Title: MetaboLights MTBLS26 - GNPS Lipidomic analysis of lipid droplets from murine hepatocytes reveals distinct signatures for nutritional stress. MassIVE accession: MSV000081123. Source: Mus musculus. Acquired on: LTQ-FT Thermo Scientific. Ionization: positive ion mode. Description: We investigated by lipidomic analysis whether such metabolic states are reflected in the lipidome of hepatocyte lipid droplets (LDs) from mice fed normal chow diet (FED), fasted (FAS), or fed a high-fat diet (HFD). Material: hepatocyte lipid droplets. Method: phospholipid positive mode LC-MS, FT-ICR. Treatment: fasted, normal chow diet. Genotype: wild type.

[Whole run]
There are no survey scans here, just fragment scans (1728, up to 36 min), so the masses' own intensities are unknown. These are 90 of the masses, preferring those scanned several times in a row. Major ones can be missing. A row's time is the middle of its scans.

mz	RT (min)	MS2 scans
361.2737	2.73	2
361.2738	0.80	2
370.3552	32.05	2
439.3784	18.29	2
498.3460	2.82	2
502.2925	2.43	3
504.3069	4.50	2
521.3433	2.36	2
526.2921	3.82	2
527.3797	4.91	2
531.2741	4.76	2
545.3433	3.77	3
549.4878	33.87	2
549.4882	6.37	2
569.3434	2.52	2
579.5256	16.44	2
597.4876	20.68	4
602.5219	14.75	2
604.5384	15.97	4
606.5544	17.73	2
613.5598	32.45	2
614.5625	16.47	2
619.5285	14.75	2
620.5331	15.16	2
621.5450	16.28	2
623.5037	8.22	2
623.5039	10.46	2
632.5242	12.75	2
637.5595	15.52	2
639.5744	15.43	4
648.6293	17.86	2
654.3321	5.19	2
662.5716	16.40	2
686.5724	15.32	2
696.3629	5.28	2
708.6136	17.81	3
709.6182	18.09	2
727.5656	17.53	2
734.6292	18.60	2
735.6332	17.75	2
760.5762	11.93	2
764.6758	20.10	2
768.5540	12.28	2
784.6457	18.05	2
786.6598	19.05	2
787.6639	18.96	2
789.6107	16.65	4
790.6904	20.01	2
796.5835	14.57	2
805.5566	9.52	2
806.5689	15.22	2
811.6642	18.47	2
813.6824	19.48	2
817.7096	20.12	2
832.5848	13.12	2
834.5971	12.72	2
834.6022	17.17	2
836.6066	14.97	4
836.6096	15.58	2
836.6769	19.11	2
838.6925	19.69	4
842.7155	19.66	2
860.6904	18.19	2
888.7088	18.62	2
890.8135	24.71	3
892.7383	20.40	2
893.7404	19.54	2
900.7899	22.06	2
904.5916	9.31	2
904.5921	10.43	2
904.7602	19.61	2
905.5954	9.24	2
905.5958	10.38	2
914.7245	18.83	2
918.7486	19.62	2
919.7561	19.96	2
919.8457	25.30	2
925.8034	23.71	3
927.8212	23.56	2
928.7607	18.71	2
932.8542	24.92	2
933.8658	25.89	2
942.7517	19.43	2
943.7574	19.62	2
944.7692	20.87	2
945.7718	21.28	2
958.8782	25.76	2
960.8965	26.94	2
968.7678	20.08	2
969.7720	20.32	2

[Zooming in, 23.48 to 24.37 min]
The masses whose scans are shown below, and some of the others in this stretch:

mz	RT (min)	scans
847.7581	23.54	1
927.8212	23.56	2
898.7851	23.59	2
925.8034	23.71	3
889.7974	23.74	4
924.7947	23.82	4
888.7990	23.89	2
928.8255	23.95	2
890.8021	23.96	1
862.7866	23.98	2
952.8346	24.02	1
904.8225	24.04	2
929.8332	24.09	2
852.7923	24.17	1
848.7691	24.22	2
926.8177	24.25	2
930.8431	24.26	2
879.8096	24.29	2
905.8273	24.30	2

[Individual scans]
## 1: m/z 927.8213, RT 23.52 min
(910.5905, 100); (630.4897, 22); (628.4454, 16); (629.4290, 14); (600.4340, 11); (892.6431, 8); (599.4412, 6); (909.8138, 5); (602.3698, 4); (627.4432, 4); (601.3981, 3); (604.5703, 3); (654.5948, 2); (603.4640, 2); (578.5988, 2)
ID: Tentative composition C59H108NO6+. What was isolated is the M+1 isotope of that ion.

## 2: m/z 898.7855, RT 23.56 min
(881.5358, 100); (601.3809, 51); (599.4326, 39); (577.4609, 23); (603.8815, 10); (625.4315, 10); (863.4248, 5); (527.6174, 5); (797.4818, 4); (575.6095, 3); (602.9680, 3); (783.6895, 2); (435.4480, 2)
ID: Tentative composition C57H104NO6+. This scan alone may not settle the call. Much of the strong signal is not assigned to this ion.

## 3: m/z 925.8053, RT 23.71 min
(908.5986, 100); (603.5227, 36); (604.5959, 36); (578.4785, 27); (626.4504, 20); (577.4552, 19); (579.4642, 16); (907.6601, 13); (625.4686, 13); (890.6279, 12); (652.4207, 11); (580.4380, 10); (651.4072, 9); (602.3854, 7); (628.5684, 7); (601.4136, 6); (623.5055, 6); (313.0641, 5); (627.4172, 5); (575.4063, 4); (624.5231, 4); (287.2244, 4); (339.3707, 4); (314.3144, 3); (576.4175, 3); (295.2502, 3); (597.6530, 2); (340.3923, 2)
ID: Tentative composition C59H106NO6+. What was isolated is the M+1 isotope of that ion.

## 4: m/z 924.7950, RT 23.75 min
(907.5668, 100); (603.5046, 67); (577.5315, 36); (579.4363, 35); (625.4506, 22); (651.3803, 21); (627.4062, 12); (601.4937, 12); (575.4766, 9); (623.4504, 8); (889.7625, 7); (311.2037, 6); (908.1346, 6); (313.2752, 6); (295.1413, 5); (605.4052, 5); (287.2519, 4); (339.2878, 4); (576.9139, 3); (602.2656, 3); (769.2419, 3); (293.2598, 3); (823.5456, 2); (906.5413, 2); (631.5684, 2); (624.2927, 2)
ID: Tentative composition C59H106NO6+. Much of the strong signal is not assigned to this ion.

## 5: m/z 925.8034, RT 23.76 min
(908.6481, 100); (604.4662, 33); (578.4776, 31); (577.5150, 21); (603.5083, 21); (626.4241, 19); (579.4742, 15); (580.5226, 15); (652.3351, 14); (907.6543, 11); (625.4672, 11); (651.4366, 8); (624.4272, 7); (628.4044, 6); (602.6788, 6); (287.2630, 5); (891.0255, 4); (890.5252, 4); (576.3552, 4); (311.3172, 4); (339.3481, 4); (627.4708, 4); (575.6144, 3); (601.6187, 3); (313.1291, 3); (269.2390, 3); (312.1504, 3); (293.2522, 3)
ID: Tentative composition C59H106NO6+. What was isolated is the M+1 isotope of that ion.

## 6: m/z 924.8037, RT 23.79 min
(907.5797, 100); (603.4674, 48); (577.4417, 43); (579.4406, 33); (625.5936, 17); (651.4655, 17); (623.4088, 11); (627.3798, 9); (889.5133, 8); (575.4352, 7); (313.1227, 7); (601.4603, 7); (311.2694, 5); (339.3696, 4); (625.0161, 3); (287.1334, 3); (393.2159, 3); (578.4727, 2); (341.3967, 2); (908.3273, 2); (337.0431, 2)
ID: Tentative composition C59H106NO6+. Much of the strong signal is not assigned to this ion.

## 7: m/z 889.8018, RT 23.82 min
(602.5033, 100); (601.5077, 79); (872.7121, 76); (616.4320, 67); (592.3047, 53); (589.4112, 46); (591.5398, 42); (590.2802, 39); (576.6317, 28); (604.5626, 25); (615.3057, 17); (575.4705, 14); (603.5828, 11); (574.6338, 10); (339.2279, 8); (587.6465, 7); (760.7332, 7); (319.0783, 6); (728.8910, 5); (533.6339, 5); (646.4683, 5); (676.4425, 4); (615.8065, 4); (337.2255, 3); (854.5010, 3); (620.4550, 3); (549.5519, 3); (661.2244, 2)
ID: Tentative composition C55H105N2O6+. This ion alone may not settle the call.
Peak formulas, by exact mass: 339.2279 = C18H31N2O4+; 574.6338 = C40H80N+; 575.4705 = C36H63O5+; 587.6465 = C42H83+; 591.5398 = C38H71O4+; 603.5828 = C39H75N2O2+; 604.5626 = C39H74NO3+; 760.7332 = C53H94NO+

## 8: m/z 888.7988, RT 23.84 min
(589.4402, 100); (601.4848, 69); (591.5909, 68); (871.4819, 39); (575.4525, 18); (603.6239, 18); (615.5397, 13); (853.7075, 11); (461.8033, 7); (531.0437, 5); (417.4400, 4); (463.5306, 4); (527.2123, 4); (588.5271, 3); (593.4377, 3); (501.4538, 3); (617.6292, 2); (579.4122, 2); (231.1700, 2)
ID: Tentative composition C56H106NO6+. Much of the strong signal is not assigned to this ion.

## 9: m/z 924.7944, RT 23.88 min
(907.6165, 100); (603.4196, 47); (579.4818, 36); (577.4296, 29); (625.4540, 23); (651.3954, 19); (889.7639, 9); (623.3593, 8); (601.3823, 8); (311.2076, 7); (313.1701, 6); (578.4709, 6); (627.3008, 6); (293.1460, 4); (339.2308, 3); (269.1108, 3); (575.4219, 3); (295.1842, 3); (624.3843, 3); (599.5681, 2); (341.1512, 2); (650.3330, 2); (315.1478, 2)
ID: Tentative composition C59H106NO6+. This scan alone may not settle the call. Much of the strong signal is not assigned to this ion.

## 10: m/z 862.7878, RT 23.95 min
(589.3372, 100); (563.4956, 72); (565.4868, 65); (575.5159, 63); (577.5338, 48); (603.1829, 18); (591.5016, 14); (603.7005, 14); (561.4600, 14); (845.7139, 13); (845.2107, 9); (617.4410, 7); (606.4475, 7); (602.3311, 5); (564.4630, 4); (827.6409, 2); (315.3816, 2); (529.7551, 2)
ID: Tentative composition C54H104NO6+.
Peak formulas, by exact mass: 564.4630 = C34H62NO5+; 565.4868 = C35H65O5+; 591.5016 = C37H67O5+

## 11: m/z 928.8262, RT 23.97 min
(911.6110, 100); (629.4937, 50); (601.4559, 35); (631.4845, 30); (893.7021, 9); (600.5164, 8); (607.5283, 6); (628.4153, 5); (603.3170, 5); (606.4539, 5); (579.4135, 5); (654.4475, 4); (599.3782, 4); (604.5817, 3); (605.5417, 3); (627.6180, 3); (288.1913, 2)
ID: Tentative composition C59H108NO6+. What was isolated is the M+2 isotope of that ion.

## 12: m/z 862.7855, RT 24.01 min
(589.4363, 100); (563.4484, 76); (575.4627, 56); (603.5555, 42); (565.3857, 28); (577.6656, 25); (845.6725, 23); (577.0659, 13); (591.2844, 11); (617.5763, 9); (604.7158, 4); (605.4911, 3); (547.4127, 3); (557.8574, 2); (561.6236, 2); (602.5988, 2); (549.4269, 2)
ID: Tentative composition C54H104NO6+. This scan alone may not settle the call. Much of the strong signal is not assigned to this ion.

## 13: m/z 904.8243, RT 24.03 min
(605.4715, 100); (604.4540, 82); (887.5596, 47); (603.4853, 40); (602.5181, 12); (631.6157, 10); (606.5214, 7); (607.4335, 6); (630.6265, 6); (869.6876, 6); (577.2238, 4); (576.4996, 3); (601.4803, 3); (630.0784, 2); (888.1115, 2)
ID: Tentative composition C57H108NO6+. What was isolated is the M+2 isotope of that ion.

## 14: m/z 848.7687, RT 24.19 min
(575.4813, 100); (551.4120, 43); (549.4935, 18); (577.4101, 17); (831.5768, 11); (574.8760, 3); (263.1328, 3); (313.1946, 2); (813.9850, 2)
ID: Tentative composition C53H102NO6+. Much of the strong signal is not assigned to this ion.

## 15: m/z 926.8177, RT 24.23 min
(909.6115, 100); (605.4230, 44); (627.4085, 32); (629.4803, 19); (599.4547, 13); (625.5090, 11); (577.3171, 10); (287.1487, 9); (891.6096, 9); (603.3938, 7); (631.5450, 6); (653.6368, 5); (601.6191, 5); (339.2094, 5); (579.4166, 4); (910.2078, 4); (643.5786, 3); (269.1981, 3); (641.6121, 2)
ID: Tentative composition C59H108NO6+. Much of the strong signal is not assigned to this ion.

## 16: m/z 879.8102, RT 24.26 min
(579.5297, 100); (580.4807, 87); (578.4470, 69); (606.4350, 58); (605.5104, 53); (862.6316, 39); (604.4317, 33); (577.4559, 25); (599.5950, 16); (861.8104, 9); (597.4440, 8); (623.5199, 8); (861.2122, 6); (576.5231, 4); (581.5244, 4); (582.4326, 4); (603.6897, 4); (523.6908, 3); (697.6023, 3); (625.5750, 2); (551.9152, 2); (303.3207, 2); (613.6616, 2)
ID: Tentative composition C54H107N2O6+. This ion alone may not settle the call. Much of the strong signal is not assigned to this ion.

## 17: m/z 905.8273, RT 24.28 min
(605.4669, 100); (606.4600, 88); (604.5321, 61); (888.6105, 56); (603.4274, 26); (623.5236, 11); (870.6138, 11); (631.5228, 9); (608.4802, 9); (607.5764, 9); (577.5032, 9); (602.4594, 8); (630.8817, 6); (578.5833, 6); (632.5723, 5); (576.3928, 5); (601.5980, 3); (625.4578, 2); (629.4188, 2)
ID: Tentative composition C56H109N2O6+. This ion alone may not settle the call. Much of the strong signal is not assigned to this ion.

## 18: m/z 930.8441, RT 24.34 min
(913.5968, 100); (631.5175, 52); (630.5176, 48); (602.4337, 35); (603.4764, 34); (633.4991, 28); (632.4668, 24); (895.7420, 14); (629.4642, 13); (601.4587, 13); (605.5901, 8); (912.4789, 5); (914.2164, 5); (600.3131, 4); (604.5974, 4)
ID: Tentative composition C59H112NO6+. Much of the strong signal is not assigned to this ion.

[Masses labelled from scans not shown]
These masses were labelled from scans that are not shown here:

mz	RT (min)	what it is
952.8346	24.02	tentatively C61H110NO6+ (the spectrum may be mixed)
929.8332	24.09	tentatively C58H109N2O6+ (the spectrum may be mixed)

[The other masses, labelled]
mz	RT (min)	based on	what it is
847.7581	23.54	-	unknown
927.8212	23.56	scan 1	perhaps an isotope peak of C59H108NO6+
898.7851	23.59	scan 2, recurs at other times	tentatively C57H104NO6+ (the spectrum may be mixed) (perhaps background, or a peak's tail)
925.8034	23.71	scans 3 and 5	perhaps an isotope peak of C59H106NO6+
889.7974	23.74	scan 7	tentatively C55H105N2O6+
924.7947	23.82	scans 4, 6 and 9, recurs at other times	tentatively C59H106NO6+ (the spectrum may be mixed) (perhaps background, or a peak's tail)
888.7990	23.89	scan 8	tentatively C56H106NO6+ (the spectrum may be mixed)
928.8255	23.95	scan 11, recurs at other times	perhaps an isotope peak of C59H108NO6+ (perhaps background, or a peak's tail)
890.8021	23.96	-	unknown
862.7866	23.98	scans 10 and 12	tentatively C54H104NO6+
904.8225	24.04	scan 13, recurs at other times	perhaps an isotope peak of C57H108NO6+ (perhaps background, or a peak's tail)
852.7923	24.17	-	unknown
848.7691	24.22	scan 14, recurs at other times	tentatively C53H102NO6+ (the spectrum may be mixed) (perhaps background, or a peak's tail)
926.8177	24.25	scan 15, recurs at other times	tentatively C59H108NO6+ (the spectrum may be mixed) (perhaps background, or a peak's tail)
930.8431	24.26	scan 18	tentatively C59H112NO6+ (the spectrum may be mixed)
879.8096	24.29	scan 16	tentatively C54H107N2O6+ (the spectrum may be mixed)
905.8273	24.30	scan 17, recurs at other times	tentatively C56H109N2O6+ (the spectrum may be mixed) (perhaps background, or a peak's tail)